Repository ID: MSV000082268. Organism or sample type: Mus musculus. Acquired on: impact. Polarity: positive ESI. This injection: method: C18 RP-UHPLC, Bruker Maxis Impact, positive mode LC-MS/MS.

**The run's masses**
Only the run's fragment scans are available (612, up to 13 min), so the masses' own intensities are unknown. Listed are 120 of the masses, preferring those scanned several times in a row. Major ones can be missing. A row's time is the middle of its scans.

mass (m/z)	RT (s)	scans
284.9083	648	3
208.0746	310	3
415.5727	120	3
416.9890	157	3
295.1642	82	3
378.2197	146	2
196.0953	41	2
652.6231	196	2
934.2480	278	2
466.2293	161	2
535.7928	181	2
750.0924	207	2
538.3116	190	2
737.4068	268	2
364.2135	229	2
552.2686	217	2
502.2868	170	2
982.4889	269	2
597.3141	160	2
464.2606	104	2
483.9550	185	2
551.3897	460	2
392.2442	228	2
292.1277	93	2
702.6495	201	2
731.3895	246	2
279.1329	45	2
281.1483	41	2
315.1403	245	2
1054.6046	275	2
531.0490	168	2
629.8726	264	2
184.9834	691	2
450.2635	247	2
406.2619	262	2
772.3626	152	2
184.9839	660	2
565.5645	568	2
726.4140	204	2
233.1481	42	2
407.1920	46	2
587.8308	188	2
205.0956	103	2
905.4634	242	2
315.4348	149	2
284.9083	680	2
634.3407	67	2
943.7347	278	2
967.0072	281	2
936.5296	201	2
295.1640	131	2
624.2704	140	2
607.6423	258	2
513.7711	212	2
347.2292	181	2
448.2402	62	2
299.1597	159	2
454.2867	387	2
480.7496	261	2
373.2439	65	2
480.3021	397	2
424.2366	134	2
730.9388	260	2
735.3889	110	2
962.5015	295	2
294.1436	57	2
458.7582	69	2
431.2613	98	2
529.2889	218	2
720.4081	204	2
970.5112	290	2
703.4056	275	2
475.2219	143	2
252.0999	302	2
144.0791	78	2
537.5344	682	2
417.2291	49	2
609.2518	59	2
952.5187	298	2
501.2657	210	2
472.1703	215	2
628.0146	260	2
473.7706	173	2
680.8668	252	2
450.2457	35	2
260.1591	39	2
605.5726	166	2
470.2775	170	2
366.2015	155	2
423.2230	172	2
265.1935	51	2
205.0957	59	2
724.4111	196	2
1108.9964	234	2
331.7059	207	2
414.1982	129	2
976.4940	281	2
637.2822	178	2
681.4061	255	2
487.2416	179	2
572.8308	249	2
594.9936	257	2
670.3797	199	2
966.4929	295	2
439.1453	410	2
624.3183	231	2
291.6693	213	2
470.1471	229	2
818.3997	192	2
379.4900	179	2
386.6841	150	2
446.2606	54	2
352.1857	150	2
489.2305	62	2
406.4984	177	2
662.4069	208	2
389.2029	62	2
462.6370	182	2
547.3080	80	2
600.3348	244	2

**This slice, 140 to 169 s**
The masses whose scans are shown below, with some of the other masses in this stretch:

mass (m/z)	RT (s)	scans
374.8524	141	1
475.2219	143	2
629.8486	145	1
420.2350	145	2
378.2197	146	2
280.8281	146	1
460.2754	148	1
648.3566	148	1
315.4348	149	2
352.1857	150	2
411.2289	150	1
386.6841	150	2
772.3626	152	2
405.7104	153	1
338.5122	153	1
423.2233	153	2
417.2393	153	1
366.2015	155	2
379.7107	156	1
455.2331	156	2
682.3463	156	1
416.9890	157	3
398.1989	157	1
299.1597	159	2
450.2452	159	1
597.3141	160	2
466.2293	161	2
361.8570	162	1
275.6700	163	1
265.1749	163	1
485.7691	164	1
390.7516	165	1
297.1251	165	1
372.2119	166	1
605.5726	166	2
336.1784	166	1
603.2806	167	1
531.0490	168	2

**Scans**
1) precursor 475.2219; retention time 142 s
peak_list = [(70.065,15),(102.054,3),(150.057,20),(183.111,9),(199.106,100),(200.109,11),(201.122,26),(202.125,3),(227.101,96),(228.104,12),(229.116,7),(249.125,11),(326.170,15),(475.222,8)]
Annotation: Likely formula C20H34N4O7S ([M+H]+, ion C20H35N4O7S+). Confidence 0.84. Likely class: Polypeptides. This scan alone may not settle the call.
Structure candidates for C20H34N4O7S [M+H]+, most likely first:
  CSCCC(NC(=O)C(NC(=O)C(CCC(=O)O)NC(=O)C1CCCN1)C(C)C)C(=O)O (in silico), p=0.18
  other, p=0.82

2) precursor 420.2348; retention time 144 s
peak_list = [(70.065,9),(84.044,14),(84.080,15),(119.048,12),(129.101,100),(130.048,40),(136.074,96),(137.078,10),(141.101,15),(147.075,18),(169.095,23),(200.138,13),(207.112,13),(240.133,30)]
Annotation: By mass alone: 84.080 C5H10N+, 84.044 C4H6NO+, 70.065 C4H8N+. Often a marker: 84.080 (lysine or pipecolate immonium); isomers are possible. Formula: undetermined. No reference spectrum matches.

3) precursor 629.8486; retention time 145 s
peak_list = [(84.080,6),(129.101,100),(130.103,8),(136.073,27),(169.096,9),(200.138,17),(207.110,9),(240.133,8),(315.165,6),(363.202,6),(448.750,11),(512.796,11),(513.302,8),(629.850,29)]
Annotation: By mass alone: 84.080 C5H10N+. Formula: undetermined. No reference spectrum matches.

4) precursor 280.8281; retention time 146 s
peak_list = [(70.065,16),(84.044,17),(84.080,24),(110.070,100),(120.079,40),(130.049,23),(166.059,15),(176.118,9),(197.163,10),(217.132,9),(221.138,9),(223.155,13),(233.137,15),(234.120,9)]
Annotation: By mass alone: 70.065 C4H8N+. Often a marker: 70.065 (proline immonium); isomers are possible. Formula: undetermined. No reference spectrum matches.

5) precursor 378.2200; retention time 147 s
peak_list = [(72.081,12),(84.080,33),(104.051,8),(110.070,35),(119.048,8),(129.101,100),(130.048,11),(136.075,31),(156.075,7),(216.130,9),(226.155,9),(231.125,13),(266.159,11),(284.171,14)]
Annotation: Best ion formula, uncertain: C16H32N3O7+. Another ion of the same compound would help confirm this. Confidence 0.66.

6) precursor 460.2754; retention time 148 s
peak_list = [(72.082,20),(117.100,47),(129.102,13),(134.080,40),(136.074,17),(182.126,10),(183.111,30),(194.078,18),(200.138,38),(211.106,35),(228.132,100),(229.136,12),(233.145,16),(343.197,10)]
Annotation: Best ion formula, uncertain: C20H38N5O7+. This scan alone may not settle the call. Confidence 0.68.

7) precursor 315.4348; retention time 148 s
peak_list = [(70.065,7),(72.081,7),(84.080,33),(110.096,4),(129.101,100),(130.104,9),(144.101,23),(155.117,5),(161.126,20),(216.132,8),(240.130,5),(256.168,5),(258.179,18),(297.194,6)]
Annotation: By mass alone: 84.080 C5H10N+, 72.081 C4H10N+, 70.065 C4H8N+. Often a marker: 84.080 (lysine or pipecolate immonium); isomers are possible. Formula: undetermined. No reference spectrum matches.

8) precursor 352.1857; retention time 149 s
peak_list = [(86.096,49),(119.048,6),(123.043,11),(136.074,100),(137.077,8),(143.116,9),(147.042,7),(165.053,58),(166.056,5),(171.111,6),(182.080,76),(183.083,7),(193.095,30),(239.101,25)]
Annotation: Tentatively Leu-Gly-Tyr, CC(C)CC(N)C(=O)NCC(=O)NC(Cc1ccc(O)cc1)C(=O)O or a related isomer (C17H25N3O5, [M+H]+). Confidence 0.51.

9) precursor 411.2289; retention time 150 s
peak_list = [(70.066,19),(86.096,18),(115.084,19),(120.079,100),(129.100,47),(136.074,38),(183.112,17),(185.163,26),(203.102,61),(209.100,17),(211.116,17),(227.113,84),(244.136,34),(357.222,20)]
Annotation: By mass alone: 86.096 C5H12N+, 70.066 C4H8N+. Often a marker: 86.096 (leucine or isoleucine immonium), 70.066 (proline immonium); isomers are possible. Formula: undetermined. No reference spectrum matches.

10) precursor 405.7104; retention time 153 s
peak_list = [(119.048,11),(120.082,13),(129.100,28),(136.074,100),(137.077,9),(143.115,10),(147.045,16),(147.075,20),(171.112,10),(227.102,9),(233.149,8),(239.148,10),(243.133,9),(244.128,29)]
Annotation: Formula: undetermined. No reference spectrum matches.

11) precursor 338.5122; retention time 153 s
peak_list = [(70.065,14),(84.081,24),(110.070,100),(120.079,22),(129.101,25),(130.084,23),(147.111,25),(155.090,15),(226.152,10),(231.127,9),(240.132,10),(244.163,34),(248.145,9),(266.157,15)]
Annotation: By mass alone: 84.081 C5H10N+, 70.065 C4H8N+. Often a marker: 84.081 (lysine or pipecolate immonium); isomers are possible. Formula: undetermined. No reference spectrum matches.

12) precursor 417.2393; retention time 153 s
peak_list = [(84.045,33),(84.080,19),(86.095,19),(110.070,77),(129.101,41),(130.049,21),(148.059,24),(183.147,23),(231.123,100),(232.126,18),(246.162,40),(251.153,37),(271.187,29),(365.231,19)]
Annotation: By mass alone: 86.095 C5H12N+, 84.080 C5H10N+, 84.045 C4H6NO+. Often a marker: 86.095 (leucine or isoleucine immonium), 84.080 (lysine or pipecolate immonium), 84.045 (glutamate or glutamine fragment); isomers are possible. Formula: undetermined. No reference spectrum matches.

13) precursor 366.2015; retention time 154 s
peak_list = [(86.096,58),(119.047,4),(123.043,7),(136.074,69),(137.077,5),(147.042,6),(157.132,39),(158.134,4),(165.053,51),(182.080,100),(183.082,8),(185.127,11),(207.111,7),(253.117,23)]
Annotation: Likely formula C18H27N3O5 ([M+H]+, ion C18H28N3O5+). Confidence 1.00. Likely class: Polypeptides.
Structure candidates for C18H27N3O5 [M+H]+, most likely first:
  Ile-Ala-Tyr, CCC(C)C(N)C(=O)NC(C)C(=O)NC(Cc1ccc(O)cc1)C(=O)O, p=0.07
  Leu-Ala-Tyr, CC(C)CC(N)C(=O)NC(C)C(=O)NC(Cc1ccc(O)cc1)C(=O)O, p=0.06
  other, p=0.87

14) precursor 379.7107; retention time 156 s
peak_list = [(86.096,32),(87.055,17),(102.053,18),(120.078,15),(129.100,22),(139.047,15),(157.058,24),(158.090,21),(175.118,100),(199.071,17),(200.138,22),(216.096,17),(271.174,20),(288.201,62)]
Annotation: By mass alone: 102.053 C4H8NO2+, 87.055 C3H7N2O+, 86.096 C5H12N+. Often a marker: 86.096 (leucine or isoleucine immonium); isomers are possible. Formula: undetermined. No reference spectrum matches.

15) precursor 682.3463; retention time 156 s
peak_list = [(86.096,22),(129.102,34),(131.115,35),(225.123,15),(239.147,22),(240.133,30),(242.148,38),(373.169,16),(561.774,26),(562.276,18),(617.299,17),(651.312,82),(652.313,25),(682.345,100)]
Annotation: By mass alone: 86.096 C5H12N+. Often a marker: 86.096 (leucine or isoleucine immonium); isomers are possible. Formula: undetermined. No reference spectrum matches.

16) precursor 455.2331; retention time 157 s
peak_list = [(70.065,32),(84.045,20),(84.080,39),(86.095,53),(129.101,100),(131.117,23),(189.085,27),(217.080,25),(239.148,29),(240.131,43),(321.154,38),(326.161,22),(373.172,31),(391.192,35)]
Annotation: By mass alone: 86.095 C5H12N+, 84.080 C5H10N+, 84.045 C4H6NO+, 70.065 C4H8N+. Often a marker: 86.095 (leucine or isoleucine immonium), 84.080 (lysine or pipecolate immonium), 84.045 (glutamate or glutamine fragment); isomers are possible. Formula: undetermined. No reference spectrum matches.

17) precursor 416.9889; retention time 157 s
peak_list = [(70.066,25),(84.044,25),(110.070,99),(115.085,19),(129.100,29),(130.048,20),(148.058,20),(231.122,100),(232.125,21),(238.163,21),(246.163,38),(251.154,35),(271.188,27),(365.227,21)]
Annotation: By mass alone: 115.085 C5H11N2O+, 84.044 C4H6NO+. Often a marker: 84.044 (glutamate or glutamine fragment); isomers are possible. Formula: undetermined. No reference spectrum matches.

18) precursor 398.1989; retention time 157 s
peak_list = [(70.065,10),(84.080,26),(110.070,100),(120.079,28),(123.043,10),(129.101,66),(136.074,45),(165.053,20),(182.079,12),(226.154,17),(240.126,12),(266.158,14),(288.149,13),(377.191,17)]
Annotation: Mass differences fit C5H8O4 to 266.158. By mass alone: 84.080 C5H10N+, 70.065 C4H8N+. Often a marker: 84.080 (lysine or pipecolate immonium); isomers are possible. Formula: undetermined. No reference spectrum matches.

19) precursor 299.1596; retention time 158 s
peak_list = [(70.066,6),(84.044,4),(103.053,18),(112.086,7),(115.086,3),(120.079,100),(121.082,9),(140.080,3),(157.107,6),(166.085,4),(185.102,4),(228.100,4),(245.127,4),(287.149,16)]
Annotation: By mass alone: 120.079 C8H10N+, 103.053 C8H7+, 70.066 C4H8N+. Often a marker: 120.079 (phenylalanine immonium); isomers are possible. Formula: undetermined. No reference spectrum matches.

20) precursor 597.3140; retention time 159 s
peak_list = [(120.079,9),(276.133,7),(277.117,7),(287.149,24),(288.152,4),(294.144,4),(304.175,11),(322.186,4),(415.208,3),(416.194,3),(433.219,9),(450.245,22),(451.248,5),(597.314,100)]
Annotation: By mass alone: 120.079 C8H10N+. Often a marker: 120.079 (phenylalanine immonium); isomers are possible. Ranked ion formulas (unconfirmed): C33H45N2O8+ 0.19. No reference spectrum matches.

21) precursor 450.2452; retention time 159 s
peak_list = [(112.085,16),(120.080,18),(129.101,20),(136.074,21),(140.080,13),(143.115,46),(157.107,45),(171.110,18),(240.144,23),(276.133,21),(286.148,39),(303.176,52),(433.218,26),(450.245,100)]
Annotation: Mass differences fit NH3 to 433.218. Likely Arg-Gln-Phe, NC(=O)CCC(NC(=O)C(N)CCCN=C(N)N)C(=O)NC(Cc1ccccc1)C(=O)O or a close isomer (C20H31N7O5, [M+H]+). Confidence 0.71. Likely class: Polypeptides.

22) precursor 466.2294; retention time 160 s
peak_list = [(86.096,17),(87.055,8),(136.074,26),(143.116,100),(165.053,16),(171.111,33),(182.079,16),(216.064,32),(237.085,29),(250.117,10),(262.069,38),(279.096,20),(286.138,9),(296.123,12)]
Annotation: Likely formula C21H31N5O7 ([M+H]+, ion C21H32N5O7+). Confidence 0.92. Likely class: Polypeptides.
Structure candidates for C21H31N5O7 [M+H]+, most likely first:
  CC(C)CC(NC(=O)CN)C(=O)NC(CC(N)=O)C(=O)NC(Cc1ccc(O)cc1)C(=O)O (in silico), p=0.17
  CCC(C)C(NC(=O)CN)C(=O)NC(CC(N)=O)C(=O)NC(Cc1ccc(O)cc1)C(=O)O (in silico), p=0.03
  other, p=0.80

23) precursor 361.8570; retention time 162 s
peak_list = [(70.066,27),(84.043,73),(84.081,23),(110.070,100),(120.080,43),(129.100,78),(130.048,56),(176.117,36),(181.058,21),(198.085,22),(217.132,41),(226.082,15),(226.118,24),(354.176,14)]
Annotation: By mass alone: 120.080 C8H10N+, 84.043 C4H6NO+, 70.066 C4H8N+. Often a marker: 120.080 (phenylalanine immonium), 84.043 (glutamate or glutamine fragment), 70.066 (proline immonium); isomers are possible. Formula: undetermined. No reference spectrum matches.

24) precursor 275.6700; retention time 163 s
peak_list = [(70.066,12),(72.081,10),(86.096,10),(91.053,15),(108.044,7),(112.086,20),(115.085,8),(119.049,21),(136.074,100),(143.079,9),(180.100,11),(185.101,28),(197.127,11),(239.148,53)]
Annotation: By mass alone: 72.081 C4H10N+. Formula: undetermined. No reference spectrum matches.

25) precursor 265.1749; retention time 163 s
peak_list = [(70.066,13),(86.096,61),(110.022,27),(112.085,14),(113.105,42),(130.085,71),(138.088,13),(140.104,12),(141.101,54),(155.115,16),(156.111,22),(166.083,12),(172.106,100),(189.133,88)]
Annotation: By mass alone: 113.105 C6H13N2+, 86.096 C5H12N+. Often a marker: 86.096 (leucine or isoleucine immonium); isomers are possible. Formula: undetermined. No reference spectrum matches.

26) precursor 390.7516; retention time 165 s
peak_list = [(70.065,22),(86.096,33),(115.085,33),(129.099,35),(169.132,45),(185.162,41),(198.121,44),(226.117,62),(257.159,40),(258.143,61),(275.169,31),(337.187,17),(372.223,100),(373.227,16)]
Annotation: By mass alone: 115.085 C5H11N2O+, 86.096 C5H12N+, 70.065 C4H8N+. Often a marker: 86.096 (leucine or isoleucine immonium), 70.065 (proline immonium); isomers are possible. Formula: undetermined. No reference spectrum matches.

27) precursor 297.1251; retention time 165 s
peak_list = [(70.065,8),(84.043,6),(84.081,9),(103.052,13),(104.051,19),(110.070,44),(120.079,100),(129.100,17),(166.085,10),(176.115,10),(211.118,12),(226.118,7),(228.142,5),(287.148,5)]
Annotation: Tentatively H-Met-Phe-OH, CSCCC(N)C(=O)NC(Cc1ccccc1)C(=O)O or a related isomer (C14H20N2O3S, [M+H]+). Confidence 0.58. Likely class: Carboxylic acids and derivatives.

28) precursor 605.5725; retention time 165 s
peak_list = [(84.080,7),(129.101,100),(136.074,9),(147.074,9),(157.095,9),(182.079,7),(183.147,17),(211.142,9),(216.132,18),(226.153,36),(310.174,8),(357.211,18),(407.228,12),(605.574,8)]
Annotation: By mass alone: 147.074 C5H11N2O3+, 84.080 C5H10N+. Formula: undetermined. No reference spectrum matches.

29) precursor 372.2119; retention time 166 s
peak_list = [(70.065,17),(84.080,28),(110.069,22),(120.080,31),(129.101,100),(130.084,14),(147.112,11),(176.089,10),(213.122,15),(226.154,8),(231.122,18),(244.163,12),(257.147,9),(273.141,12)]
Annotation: Likely formula C17H29N3O6 ([M+H]+, ion C17H30N3O6+). Confidence 0.76.

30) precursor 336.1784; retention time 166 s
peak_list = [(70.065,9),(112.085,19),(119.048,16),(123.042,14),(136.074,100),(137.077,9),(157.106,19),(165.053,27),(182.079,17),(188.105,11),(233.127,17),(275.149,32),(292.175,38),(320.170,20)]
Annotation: Likely formula C18H25NO5 ([M+H]+, ion C18H26NO5+). Confidence 0.75.

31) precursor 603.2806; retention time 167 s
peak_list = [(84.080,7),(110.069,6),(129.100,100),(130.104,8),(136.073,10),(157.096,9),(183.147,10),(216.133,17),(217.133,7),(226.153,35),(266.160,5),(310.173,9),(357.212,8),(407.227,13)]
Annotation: Likely formula C25H42N6O9S ([M+H]+, ion C25H43N6O9S+). This scan alone may not settle the call. Confidence 0.73.

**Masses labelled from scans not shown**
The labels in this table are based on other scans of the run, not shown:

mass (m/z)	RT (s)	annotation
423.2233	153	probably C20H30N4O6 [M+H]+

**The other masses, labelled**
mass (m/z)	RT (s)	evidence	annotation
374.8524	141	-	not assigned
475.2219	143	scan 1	probably C20H34N4O7S [M+H]+
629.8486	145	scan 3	not assigned
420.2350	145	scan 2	not assigned
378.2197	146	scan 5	tentatively C16H32N3O7+
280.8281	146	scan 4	not assigned
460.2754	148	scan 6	tentatively C20H38N5O7+
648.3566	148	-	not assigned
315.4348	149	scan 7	not assigned
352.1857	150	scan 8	tentatively Leu-Gly-Tyr or an isomer, C17H25N3O5 [M+H]+
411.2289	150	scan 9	not assigned
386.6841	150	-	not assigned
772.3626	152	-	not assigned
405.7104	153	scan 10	not assigned
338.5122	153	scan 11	not assigned
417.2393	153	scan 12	not assigned
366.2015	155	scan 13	probably C18H27N3O5 [M+H]+
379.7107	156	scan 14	not assigned
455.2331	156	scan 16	not assigned
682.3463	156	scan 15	not assigned
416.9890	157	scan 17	not assigned
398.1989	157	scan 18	not assigned
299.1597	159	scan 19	not assigned
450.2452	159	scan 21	likely Arg-Gln-Phe or an isomer, C20H31N7O5 [M+H]+
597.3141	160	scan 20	not assigned
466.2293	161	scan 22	probably C21H31N5O7 [M+H]+
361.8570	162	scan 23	not assigned
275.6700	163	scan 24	not assigned
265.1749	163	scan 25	not assigned
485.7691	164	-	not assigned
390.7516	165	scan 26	not assigned
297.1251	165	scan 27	tentatively H-Met-Phe-OH or an isomer, C14H20N2O3S [M+H]+
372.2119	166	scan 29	probably C17H29N3O6 [M+H]+
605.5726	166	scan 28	not assigned
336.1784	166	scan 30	probably C18H25NO5 [M+H]+
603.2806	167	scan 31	probably C25H42N6O9S [M+H]+
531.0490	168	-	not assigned